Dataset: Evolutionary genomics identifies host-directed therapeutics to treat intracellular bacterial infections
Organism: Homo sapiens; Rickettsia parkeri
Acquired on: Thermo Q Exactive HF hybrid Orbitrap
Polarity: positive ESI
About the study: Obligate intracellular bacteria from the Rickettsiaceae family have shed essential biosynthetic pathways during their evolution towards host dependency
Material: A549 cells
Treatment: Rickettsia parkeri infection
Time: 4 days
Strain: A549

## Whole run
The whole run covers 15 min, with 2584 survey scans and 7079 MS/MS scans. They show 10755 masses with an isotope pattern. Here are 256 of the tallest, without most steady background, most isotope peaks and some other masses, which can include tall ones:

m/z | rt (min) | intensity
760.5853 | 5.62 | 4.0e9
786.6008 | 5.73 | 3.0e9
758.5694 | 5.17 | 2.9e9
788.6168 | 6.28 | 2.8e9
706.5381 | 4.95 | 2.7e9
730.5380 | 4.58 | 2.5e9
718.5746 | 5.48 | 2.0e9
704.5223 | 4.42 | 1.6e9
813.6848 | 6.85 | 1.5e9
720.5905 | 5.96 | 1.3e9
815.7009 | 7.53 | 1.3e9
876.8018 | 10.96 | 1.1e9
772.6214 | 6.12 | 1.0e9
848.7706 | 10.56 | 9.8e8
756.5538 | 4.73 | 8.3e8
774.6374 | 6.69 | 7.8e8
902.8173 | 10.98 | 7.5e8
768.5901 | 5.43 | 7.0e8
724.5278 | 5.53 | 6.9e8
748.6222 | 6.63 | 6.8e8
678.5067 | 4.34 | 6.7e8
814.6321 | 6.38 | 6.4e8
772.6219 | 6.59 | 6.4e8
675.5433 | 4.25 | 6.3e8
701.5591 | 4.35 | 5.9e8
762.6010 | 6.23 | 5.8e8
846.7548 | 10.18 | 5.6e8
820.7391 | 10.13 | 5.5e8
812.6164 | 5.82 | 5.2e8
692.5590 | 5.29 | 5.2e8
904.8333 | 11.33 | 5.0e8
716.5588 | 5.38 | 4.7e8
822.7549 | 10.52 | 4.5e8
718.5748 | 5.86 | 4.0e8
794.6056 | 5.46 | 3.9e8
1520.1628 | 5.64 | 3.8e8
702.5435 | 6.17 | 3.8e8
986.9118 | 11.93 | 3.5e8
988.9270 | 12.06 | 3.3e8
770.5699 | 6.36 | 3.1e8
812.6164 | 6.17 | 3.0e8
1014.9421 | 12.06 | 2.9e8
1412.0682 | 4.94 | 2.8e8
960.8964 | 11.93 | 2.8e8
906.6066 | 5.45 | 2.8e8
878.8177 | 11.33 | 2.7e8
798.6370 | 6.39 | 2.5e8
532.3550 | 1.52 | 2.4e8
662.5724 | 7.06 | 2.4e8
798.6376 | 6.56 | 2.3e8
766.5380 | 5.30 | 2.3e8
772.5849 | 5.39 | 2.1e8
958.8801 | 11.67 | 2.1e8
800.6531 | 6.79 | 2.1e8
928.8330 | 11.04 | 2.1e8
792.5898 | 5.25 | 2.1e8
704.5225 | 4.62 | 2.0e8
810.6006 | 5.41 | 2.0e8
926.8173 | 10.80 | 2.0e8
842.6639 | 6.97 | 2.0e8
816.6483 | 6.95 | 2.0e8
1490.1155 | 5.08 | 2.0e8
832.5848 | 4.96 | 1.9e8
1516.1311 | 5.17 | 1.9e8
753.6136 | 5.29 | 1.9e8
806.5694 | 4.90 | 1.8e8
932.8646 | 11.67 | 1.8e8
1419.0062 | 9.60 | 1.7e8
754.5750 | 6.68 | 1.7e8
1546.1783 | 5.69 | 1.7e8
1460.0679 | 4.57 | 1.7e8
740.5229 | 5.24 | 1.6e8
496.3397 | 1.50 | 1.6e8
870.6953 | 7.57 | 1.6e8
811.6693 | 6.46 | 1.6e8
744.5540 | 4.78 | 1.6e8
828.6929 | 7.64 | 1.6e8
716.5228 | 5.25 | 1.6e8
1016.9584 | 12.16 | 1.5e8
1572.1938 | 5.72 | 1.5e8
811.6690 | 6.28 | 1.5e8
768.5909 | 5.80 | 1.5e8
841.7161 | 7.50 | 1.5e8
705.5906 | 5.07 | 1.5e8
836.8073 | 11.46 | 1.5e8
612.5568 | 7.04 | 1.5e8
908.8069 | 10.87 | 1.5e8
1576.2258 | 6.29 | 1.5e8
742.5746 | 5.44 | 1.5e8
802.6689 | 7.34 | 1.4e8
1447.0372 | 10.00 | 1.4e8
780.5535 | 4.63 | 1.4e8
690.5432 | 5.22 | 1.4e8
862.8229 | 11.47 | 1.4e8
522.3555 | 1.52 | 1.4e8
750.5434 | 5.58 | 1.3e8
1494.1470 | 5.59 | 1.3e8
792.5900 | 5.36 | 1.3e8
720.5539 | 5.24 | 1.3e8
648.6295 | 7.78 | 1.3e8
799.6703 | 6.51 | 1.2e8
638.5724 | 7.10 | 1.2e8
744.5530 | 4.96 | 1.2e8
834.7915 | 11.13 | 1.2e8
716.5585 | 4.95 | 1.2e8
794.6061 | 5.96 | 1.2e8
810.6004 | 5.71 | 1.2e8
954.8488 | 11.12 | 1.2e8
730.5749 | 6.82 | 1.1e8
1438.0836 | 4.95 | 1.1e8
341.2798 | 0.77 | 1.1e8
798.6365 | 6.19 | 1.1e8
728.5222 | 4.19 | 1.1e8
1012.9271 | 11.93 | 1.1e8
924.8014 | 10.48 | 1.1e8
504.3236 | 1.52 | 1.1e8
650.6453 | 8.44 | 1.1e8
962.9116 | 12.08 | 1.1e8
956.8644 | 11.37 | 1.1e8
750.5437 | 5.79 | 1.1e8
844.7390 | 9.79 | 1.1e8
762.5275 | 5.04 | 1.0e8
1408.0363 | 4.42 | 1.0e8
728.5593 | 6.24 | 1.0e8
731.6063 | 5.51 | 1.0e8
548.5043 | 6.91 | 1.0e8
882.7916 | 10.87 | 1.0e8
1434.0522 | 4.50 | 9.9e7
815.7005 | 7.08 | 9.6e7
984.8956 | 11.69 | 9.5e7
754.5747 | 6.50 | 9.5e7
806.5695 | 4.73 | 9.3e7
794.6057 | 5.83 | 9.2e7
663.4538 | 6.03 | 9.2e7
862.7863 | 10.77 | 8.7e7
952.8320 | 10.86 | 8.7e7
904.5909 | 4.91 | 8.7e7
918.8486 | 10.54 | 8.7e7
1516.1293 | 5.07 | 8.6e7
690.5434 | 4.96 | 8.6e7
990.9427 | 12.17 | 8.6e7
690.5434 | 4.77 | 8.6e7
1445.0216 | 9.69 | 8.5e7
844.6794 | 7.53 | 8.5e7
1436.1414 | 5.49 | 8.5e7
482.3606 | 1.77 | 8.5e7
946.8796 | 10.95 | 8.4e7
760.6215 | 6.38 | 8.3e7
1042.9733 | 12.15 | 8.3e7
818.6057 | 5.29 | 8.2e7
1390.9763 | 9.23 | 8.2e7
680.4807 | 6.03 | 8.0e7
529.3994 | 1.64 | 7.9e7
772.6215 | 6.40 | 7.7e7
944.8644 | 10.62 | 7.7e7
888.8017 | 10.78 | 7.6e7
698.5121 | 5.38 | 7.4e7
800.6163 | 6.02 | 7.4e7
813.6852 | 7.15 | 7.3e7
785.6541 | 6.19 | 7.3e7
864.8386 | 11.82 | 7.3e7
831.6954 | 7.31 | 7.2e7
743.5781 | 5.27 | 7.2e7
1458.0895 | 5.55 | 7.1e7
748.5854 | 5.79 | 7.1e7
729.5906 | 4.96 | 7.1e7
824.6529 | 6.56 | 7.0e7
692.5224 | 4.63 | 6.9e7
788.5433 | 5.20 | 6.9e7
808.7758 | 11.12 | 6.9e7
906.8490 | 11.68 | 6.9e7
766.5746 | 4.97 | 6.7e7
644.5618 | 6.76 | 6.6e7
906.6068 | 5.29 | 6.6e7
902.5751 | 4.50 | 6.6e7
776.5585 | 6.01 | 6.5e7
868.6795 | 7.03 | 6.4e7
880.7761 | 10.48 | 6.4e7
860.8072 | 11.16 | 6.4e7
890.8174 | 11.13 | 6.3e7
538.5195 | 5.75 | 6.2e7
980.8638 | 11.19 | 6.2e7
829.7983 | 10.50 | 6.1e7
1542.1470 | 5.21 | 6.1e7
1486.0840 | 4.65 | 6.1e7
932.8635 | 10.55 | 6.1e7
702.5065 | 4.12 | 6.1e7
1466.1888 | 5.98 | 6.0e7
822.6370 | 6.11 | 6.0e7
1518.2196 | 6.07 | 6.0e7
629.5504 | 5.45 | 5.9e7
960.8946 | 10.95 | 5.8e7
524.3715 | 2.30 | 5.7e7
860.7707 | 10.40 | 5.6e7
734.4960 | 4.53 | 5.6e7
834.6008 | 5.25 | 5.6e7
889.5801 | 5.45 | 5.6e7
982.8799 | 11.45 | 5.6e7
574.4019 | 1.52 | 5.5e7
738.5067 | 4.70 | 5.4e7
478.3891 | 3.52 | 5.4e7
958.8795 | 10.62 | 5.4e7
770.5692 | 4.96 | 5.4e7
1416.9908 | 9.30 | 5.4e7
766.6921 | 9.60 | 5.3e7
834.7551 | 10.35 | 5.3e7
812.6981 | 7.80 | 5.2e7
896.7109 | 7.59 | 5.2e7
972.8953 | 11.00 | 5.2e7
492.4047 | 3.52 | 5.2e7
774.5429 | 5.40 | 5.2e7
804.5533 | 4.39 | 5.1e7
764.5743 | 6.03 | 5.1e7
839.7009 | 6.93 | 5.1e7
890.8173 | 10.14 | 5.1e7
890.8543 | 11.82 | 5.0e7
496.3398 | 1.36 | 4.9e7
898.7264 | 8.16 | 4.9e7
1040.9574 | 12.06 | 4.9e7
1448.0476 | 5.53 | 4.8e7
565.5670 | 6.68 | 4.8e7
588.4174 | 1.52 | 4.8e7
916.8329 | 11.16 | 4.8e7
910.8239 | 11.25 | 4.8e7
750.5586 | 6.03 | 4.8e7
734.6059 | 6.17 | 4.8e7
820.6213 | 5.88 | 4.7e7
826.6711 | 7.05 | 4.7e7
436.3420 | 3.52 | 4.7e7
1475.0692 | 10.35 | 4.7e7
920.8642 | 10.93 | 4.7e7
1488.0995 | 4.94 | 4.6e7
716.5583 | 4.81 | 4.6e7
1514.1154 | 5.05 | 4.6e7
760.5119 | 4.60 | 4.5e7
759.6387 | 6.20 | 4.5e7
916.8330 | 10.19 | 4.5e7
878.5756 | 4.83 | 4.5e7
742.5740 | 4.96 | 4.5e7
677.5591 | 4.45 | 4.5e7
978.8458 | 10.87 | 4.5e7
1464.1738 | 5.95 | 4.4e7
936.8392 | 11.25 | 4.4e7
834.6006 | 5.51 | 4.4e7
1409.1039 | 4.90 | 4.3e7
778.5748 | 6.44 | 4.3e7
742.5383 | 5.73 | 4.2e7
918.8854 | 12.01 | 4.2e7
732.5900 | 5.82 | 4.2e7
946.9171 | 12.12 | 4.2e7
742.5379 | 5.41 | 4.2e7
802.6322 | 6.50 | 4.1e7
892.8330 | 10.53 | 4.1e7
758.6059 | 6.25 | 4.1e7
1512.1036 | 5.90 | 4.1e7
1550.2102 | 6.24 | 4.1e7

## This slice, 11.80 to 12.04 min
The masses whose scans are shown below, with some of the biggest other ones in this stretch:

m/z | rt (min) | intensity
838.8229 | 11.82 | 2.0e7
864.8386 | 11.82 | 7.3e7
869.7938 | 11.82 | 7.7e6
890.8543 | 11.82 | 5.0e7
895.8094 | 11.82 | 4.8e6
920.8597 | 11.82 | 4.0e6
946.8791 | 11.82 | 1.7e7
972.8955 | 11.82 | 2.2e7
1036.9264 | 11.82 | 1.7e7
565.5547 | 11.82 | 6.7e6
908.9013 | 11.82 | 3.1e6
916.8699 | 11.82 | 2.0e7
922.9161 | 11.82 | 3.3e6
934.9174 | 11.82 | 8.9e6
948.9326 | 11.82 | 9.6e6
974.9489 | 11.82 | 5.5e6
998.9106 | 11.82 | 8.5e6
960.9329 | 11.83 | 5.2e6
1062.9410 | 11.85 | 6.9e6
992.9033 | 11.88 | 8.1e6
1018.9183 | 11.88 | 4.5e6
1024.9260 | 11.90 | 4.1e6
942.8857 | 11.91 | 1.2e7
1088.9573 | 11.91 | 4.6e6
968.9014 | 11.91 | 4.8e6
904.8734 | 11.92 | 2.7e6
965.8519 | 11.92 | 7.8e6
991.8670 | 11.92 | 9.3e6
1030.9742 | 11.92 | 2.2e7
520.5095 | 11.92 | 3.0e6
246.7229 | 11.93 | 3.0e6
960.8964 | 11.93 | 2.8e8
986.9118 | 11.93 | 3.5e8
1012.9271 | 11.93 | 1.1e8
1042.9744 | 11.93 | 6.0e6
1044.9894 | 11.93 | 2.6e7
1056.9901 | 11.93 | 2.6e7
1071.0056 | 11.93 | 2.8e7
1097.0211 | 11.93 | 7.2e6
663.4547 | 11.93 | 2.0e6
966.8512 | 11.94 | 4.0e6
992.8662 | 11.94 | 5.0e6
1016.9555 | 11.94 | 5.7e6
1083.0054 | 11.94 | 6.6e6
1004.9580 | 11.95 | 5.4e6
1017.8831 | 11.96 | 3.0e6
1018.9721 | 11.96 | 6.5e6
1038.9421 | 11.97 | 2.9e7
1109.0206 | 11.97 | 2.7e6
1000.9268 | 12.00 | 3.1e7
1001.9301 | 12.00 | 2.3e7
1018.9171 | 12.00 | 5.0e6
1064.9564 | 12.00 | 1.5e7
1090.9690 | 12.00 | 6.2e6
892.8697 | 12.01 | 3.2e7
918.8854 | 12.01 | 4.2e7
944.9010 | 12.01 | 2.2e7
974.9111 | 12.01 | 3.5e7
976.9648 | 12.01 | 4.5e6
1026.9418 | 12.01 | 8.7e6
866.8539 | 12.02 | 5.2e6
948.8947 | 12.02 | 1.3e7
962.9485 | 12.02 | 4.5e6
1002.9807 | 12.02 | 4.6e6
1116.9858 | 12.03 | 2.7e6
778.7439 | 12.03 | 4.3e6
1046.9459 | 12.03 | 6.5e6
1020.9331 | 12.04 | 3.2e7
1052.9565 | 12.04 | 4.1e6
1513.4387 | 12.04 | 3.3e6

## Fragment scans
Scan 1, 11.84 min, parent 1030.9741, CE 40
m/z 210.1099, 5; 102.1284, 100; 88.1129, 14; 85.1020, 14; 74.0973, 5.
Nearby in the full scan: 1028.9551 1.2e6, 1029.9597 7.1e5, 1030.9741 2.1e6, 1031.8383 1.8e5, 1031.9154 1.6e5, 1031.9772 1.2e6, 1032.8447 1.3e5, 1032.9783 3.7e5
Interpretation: Best ion formula, uncertain: C66H128NO6+. (p = 0.86). Class: Glycerolipids.
Peaks: 85.1020: C6H13+

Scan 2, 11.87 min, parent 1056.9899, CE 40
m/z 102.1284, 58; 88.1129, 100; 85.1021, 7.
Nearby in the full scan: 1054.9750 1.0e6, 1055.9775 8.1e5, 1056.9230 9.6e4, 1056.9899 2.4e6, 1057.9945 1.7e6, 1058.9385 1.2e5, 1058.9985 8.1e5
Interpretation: Best ion formula, uncertain: C68H130NO6+. This scan alone may not settle the call. (p = 0.86).
Peaks: 85.1021: C6H13+

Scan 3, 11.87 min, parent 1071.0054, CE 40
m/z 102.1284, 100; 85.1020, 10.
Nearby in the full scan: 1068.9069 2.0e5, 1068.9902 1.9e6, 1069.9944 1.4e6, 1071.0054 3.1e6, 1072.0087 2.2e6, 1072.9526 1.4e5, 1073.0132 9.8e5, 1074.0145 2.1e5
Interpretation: Best ion formula, uncertain: C69H132NO6+. (p = 0.72).
Peaks: 85.1020: C6H13+

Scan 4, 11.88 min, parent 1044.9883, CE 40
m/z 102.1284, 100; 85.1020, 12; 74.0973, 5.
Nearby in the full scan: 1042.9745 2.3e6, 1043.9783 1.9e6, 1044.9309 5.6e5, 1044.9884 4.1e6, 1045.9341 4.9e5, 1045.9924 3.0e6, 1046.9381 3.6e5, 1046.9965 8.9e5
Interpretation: Best ion formula, uncertain: C67H130NO6+. (p = 0.72).
Peaks: 85.1020: C6H13+

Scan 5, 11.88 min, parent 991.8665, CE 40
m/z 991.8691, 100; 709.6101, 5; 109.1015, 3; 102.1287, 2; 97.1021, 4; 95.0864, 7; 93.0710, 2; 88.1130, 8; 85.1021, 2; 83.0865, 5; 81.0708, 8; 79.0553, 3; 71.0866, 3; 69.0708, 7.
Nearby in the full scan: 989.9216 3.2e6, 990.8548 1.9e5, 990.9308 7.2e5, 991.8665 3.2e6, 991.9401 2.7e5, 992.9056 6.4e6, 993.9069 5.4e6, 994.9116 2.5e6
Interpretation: Best ion formula, uncertain: C63H116NaO6+. (p = 0.54).
Peaks: 991.8691: C63H116NaO6+ precursor; 109.1015: C8H13+; 97.1021: C7H13+; 95.0864: C7H11+; 93.0710: C7H9+; 85.1021: C6H13+; 83.0865: C6H11+; 81.0708: C6H9+; 79.0553: C6H7+; 71.0866: C5H11+; 69.0708: C5H9+

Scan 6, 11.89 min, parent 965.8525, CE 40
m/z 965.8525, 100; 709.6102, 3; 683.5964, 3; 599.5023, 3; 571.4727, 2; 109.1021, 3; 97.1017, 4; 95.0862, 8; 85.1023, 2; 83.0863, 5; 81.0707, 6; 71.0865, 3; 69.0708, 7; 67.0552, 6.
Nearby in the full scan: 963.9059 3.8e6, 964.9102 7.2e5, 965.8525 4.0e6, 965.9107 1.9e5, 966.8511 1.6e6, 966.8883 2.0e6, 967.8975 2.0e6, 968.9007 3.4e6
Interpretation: Best ion formula, uncertain: C61H114NaO6+.
Peaks: 965.8525: C61H114NaO6+ precursor; 571.4727: C35H64NaO4+; 109.1021: C8H13+; 97.1017: C7H13+; 95.0862: C7H11+; 85.1023: C6H13+; 83.0863: C6H11+; 81.0707: C6H9+; 71.0865: C5H11+; 69.0708: C5H9+; 67.0552: C5H7+

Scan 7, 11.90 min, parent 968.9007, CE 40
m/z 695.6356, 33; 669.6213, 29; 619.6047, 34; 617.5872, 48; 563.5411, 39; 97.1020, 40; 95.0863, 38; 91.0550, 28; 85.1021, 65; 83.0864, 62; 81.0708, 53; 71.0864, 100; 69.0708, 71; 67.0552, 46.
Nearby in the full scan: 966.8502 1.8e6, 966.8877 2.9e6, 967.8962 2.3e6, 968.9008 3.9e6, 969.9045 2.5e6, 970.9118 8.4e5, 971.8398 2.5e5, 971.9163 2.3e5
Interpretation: Best ion formula, uncertain: C63H118NO5+. This ion alone may not settle the call. (p = 0.82).
Peaks: 669.6213: C45H81O3+; 619.6047: C41H79O3+; 97.1020: C7H13+; 95.0863: C7H11+; 91.0550: C7H7+; 85.1021: C6H13+; 83.0864: C6H11+; 81.0708: C6H9+; 71.0864: C5H11+; 69.0708: C5H9+; 67.0552: C5H7+

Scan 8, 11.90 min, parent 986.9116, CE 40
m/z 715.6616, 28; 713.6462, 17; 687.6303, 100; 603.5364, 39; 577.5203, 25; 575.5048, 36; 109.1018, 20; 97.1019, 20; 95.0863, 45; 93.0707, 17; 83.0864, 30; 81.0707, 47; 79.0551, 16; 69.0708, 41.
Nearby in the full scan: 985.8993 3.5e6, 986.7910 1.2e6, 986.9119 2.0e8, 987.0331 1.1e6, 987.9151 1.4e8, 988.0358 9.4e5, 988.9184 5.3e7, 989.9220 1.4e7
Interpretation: Level 3: TG 60:3 | C63H116O6 | [M+NH4]+. Only the total of carbons and double bonds is known.
Peaks: 109.1018: C8H13+; 97.1019: C7H13+; 95.0863: C7H11+; 93.0707: C7H9+; 83.0864: C6H11+; 81.0707: C6H9+; 79.0551: C6H7+; 69.0708: C5H9+

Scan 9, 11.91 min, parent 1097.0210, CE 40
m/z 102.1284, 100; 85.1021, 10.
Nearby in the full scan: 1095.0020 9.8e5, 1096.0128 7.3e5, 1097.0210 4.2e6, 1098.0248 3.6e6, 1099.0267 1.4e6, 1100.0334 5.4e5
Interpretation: Best ion formula, uncertain: C71H134NO6+. (p = 0.56).
Peaks: 85.1021: C6H13+

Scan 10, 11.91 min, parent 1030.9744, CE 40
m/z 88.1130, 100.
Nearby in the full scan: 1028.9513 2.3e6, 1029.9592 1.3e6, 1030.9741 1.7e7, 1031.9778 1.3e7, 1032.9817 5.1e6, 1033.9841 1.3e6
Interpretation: Best ion formula, uncertain: C66H128NO6+. (p = 0.83)

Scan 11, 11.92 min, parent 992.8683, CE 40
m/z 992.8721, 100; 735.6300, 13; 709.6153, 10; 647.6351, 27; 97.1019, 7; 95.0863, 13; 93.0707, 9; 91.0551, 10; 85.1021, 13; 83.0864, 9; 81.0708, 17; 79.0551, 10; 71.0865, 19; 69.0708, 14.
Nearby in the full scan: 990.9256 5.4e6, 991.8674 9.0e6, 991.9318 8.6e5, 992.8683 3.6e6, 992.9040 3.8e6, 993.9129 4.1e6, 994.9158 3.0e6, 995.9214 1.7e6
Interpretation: Small ions: 97.1019 C7H13+, 95.0863 C7H11+, 93.0707 C7H9+, 91.0551 C7H7+, 85.1021 C6H13+, 83.0864 C6H11+, 81.0708 C6H9+, 79.0551 C6H7+, 71.0865 C5H11+, 69.0708 C5H9+. Possible markers: 91.0551 (benzyl or tropylium). The spectrum may be mixed.

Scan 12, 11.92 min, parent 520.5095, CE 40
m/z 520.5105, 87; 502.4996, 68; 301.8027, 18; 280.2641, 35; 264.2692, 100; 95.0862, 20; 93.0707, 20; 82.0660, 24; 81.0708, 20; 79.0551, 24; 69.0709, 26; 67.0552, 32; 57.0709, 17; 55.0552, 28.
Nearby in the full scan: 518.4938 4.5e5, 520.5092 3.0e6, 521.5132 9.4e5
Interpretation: Composition C34H66NO2+; not identified further. (p = 0.99).
Peaks: 520.5105: C34H66NO2+ precursor; 95.0862: C7H11+; 93.0707: C7H9+; 82.0660: C5H8N+; 81.0708: C6H9+; 79.0551: C6H7+; 69.0709: C5H9+; 67.0552: C5H7+; 57.0709: C4H9+; 55.0552: C4H7+

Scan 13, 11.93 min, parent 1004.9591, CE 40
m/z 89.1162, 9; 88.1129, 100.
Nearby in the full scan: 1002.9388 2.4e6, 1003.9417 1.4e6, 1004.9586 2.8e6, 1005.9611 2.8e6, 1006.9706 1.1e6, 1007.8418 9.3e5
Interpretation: Best ion formula, uncertain: C64H126NO6+. (p = 0.72)

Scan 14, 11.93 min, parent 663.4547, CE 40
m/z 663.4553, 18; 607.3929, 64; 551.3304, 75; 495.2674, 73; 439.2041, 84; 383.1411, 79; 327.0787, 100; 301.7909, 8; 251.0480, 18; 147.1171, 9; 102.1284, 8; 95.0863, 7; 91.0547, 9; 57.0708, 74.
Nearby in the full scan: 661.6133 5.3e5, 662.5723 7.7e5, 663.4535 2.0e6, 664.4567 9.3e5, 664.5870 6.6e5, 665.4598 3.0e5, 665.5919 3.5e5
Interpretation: Small ions: 102.1284 C6H16N+, 95.0863 C7H11+, 91.0547 C7H7+.

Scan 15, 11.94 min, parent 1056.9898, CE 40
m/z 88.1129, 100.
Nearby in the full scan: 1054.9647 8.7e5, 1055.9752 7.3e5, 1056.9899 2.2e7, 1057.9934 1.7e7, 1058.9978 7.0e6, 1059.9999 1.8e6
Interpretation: Best ion formula, uncertain: C68H130NO6+. This scan alone may not settle the call. (p = 0.86)

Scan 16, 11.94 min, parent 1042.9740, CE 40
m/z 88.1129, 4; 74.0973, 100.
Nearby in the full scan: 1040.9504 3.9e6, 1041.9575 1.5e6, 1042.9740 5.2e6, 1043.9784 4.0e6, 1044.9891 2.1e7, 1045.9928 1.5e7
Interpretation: Best ion formula, uncertain: C67H128NO6+. (p = 0.83) Class: Glycerolipids.

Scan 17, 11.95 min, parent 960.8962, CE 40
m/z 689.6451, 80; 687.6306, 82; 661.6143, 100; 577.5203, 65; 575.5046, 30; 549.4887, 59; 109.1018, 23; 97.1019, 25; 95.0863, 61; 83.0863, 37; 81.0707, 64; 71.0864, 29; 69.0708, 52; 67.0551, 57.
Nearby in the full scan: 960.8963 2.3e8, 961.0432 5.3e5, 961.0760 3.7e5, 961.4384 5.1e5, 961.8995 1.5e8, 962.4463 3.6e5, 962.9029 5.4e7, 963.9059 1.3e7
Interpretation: Level 3: TG 58:2 | C61H114O6 | [M+NH4]+. Only the total of carbons and double bonds is known.
Peaks: 109.1018: C8H13+; 97.1019: C7H13+; 95.0863: C7H11+; 83.0863: C6H11+; 81.0707: C6H9+; 71.0864: C5H11+; 69.0708: C5H9+; 67.0551: C5H7+

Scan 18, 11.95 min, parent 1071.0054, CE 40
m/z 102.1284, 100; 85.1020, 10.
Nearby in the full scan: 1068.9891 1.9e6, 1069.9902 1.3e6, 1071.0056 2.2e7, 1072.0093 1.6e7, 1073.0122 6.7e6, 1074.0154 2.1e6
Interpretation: Best ion formula, uncertain: C69H132NO6+. (p = 0.77).
Peaks: 85.1020: C6H13+

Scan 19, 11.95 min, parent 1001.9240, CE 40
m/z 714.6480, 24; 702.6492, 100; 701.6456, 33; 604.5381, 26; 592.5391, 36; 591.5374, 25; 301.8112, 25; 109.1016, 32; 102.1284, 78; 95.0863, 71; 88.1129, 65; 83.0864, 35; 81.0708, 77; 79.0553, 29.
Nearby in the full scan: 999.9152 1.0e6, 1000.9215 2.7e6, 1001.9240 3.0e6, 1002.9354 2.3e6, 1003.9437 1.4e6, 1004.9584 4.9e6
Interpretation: Small ions: 109.1016 C8H13+, 102.1284 C6H16N+, 95.0863 C7H11+, 88.1129 C5H14N+, 83.0864 C6H11+, 81.0708 C6H9+.

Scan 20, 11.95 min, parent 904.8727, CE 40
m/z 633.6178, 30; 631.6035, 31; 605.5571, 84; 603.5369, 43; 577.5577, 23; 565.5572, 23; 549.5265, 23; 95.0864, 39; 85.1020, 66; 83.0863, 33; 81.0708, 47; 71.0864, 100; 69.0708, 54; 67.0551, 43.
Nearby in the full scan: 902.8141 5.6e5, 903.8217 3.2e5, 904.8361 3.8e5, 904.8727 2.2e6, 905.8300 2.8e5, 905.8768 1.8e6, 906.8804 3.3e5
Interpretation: Small ions: 95.0864 C7H11+, 85.1020 C6H13+, 83.0863 C6H11+, 81.0708 C6H9+, 71.0864 C5H11+, 69.0708 C5H9+, 67.0551 C5H7+.

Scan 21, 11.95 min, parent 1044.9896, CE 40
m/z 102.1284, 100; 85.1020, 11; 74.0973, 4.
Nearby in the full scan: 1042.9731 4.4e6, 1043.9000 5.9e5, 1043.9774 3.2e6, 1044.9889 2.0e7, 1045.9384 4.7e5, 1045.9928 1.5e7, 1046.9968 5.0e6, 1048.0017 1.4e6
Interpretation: Best ion formula, uncertain: C67H130NO6+. (p = 0.72).
Peaks: 85.1020: C6H13+

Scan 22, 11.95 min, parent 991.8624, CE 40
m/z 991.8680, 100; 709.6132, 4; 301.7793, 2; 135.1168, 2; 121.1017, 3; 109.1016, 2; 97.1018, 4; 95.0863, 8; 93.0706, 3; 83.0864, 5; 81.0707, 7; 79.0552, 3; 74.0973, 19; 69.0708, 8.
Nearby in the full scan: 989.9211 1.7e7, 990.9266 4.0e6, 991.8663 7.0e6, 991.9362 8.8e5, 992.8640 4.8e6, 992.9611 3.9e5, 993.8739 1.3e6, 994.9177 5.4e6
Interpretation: Appears at about the same time as scan 8, and the two masses fit one molecule, C63H116O6, as [M+NH4]+ there and [M+Na]+ here. Going by this scan only: Small ions: 121.1017 C9H13+, 109.1016 C8H13+, 97.1018 C7H13+, 95.0863 C7H11+, 93.0706 C7H9+, 83.0864 C6H11+, 81.0707 C6H9+, 79.0552 C6H7+, 74.0973 C4H12N+, 69.0708 C5H9+.

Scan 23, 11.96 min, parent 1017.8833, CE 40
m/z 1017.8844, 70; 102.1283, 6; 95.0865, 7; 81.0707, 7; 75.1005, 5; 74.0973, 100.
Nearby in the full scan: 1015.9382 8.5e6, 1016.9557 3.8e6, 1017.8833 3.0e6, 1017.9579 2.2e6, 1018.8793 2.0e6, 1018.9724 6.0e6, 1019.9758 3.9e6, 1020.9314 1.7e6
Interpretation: Composition C65H118NaO6+; not identified further. This ion alone may not settle the call. Some main peaks are unassigned, so the spectrum may be mixed.

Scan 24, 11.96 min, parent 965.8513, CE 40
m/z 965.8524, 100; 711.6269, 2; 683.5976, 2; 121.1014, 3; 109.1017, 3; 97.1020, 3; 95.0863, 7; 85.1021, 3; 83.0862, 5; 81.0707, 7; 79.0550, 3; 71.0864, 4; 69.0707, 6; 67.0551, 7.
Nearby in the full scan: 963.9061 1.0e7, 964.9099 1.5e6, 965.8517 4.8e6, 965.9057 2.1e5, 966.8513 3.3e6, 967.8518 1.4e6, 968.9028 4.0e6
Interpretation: Appears at about the same time as scan 17, and together they fit one molecule, C61H114O6, as [M+NH4]+ there and [M+Na]+ here. So this ion is probably C61H114NaO6+.
Peaks: 965.8524: C61H114NaO6+ precursor; 683.5976: C43H80NaO4+; 121.1014: C9H13+; 109.1017: C8H13+; 97.1020: C7H13+; 95.0863: C7H11+; 85.1021: C6H13+; 83.0862: C6H11+; 81.0707: C6H9+; 79.0550: C6H7+; 71.0864: C5H11+; 69.0707: C5H9+; 67.0551: C5H7+

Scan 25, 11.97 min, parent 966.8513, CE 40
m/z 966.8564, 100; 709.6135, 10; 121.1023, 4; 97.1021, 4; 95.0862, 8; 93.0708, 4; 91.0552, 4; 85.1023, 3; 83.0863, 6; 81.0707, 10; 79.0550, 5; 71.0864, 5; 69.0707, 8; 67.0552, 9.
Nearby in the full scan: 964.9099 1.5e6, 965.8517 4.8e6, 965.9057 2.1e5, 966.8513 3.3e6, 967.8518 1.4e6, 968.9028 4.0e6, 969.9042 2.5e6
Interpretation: Best ion formula, uncertain: C61H114NaO6+.

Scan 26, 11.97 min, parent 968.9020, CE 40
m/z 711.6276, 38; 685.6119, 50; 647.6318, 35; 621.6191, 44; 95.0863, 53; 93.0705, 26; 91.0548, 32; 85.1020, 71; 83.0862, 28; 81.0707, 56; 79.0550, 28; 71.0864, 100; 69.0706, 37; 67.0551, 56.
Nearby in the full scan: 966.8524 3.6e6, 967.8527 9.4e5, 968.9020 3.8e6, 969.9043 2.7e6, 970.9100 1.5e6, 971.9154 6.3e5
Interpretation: Small ions: 95.0863 C7H11+, 93.0705 C7H9+, 91.0548 C7H7+, 85.1020 C6H13+, 83.0862 C6H11+, 81.0707 C6H9+, 79.0550 C6H7+, 71.0864 C5H11+, 69.0706 C5H9+, 67.0551 C5H7+. Possible markers: 91.0548 (benzyl or tropylium).

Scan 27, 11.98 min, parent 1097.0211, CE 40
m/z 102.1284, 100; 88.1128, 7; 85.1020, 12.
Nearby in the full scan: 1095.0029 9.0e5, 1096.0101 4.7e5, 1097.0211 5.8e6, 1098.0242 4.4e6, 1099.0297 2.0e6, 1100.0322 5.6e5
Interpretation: Best ion formula, uncertain: C71H134NO6+. (p = 0.56).
Peaks: 85.1020: C6H13+

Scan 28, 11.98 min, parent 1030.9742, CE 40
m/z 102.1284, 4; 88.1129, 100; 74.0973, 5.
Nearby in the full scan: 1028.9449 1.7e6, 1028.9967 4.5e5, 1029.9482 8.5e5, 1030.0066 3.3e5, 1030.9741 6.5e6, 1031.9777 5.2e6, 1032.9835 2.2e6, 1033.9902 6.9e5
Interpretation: Best ion formula, uncertain: C66H128NO6+. (p = 0.72)

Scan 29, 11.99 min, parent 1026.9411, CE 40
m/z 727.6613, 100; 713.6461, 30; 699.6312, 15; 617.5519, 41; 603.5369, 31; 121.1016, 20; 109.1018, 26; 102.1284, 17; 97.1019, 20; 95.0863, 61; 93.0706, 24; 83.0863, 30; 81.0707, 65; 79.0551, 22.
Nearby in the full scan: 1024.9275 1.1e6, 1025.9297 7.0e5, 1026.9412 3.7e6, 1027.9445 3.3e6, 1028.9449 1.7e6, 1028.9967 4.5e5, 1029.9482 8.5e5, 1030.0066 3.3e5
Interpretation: Best ion formula, uncertain: C66H124NO6+. (p = 0.88).
Peaks: 699.6312: C46H83O4+; 603.5369: C39H71O4+; 121.1016: C9H13+; 109.1018: C8H13+; 97.1019: C7H13+; 95.0863: C7H11+; 93.0706: C7H9+; 83.0863: C6H11+; 81.0707: C6H9+; 79.0551: C6H7+

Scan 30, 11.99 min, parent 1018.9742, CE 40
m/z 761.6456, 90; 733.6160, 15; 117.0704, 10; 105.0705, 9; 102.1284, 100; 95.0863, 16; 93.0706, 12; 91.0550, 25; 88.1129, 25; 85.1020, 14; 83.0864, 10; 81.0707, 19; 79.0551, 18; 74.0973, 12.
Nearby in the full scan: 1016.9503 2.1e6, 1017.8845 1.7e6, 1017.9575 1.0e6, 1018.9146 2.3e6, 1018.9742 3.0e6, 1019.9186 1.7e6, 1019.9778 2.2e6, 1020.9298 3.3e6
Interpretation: Best ion formula, uncertain: C65H128NO6+. (p = 0.77).
Peaks: 117.0704: C9H9+; 105.0705: C8H9+; 95.0863: C7H11+; 93.0706: C7H9+; 91.0550: C7H7+; 85.1020: C6H13+; 83.0864: C6H11+; 81.0707: C6H9+; 79.0551: C6H7+

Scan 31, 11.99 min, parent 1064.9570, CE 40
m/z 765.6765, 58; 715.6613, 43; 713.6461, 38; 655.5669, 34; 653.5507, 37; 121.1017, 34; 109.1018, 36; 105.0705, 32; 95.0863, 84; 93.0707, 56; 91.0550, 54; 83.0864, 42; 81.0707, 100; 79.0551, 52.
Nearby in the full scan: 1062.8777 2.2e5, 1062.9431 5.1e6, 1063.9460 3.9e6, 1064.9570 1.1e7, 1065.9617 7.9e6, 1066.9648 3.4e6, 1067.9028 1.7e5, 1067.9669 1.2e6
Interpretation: Best ion formula, uncertain: C67H127NNaO6+. This ion alone may not settle the call. (p = 0.82).
Peaks: 765.6765: C49H90NaO4+; 715.6613: C45H88NaO4+; 713.6461: C45H86NaO4+; 655.5669: C41H76NaO4+; 653.5507: C41H74NaO4+; 121.1017: C9H13+; 109.1018: C8H13+; 105.0705: C8H9+; 95.0863: C7H11+; 93.0707: C7H9+; 91.0550: C7H7+; 83.0864: C6H11+; 81.0707: C6H9+; 79.0551: C6H7+

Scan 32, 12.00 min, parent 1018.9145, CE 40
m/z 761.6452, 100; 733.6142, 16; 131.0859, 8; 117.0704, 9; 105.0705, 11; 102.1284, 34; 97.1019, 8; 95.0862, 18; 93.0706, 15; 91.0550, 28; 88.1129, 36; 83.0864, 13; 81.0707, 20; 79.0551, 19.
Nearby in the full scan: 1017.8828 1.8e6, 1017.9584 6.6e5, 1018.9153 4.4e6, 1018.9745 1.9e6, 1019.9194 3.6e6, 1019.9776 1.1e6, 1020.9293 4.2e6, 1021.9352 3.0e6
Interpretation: Small ions: 131.0859 C10H11+, 117.0704 C9H9+, 105.0705 C8H9+, 102.1284 C6H16N+, 97.1019 C7H13+, 95.0862 C7H11+, 93.0706 C7H9+, 91.0550 C7H7+, 88.1129 C5H14N+, 83.0864 C6H11+, 81.0707 C6H9+, 79.0551 C6H7+. Possible markers: 91.0550 (benzyl or tropylium).

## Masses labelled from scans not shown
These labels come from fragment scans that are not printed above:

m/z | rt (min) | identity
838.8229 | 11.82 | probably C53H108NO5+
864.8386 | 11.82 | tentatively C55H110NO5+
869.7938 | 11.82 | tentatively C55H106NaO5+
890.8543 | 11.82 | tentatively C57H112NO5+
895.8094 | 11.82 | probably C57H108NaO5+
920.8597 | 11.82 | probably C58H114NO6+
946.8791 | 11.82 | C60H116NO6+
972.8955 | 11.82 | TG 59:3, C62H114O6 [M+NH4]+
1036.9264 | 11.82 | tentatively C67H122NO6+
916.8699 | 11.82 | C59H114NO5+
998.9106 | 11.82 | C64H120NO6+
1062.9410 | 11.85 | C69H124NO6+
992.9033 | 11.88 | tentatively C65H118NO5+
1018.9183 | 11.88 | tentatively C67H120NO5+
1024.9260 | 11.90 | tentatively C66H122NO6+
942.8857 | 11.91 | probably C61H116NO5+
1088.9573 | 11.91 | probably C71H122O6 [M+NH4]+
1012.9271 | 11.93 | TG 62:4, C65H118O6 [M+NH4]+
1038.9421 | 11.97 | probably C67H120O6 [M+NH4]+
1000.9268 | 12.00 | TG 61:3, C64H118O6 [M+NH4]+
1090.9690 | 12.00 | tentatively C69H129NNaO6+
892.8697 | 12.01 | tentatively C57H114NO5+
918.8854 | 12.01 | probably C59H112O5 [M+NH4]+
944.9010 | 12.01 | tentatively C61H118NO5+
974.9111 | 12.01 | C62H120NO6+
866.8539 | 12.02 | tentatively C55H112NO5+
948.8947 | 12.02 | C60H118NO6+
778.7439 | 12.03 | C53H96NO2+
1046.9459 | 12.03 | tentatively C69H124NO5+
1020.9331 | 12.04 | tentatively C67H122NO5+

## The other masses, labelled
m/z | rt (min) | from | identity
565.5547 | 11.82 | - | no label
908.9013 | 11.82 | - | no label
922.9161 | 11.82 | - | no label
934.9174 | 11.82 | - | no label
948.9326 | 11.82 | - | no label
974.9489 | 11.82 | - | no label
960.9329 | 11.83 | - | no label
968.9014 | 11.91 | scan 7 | tentatively C63H118NO5+
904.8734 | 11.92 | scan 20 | no label
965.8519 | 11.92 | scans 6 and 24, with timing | probably [M+Na]+ of the molecule that gives 960.8964 (TG 58:2)
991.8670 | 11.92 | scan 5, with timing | probably [M+Na]+ of the molecule that gives 986.9118 (TG 60:3)
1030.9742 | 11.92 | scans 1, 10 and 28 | tentatively C66H128NO6+
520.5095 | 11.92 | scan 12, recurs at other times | C34H66NO2+ (perhaps background, or a peak's tail)
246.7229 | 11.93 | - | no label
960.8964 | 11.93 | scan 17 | TG 58:2, C61H114O6 [M+NH4]+
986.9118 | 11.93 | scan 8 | TG 60:3, C63H116O6 [M+NH4]+
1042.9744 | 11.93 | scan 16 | tentatively C67H128NO6+
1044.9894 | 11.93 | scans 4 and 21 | tentatively C67H130NO6+
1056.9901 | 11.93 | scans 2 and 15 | tentatively C68H130NO6+
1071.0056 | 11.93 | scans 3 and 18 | tentatively C69H132NO6+
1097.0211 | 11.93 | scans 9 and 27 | tentatively C71H134NO6+
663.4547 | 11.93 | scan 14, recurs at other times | no label (perhaps background, or a peak's tail)
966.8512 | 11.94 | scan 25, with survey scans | probably an isotope peak of 965.8519
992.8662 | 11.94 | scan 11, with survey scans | probably an isotope peak of 991.8670
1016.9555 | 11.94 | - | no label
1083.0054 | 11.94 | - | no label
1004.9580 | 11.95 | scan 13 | tentatively C64H126NO6+
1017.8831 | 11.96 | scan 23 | probably C65H118NaO6+ (the spectrum may be mixed)
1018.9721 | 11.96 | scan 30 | tentatively C65H128NO6+
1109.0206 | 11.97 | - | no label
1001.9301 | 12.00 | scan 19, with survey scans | probably an isotope peak of 1000.9268
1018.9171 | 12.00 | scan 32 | no label
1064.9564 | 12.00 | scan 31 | tentatively C67H127NNaO6+
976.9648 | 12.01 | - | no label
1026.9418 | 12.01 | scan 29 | tentatively C66H124NO6+
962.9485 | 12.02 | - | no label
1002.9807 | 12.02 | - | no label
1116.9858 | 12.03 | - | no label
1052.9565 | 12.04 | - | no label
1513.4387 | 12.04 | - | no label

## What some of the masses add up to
- At 11.93 min, 2 masses probably come from one molecule, TG 60:3 (C63H116O6): 986.9118 [M+NH4]+ and 991.8670 [M+Na]+.
- At 11.93 min, 2 masses probably come from one molecule, TG 58:2 (C61H114O6): 960.8964 [M+NH4]+ and 965.8519 [M+Na]+.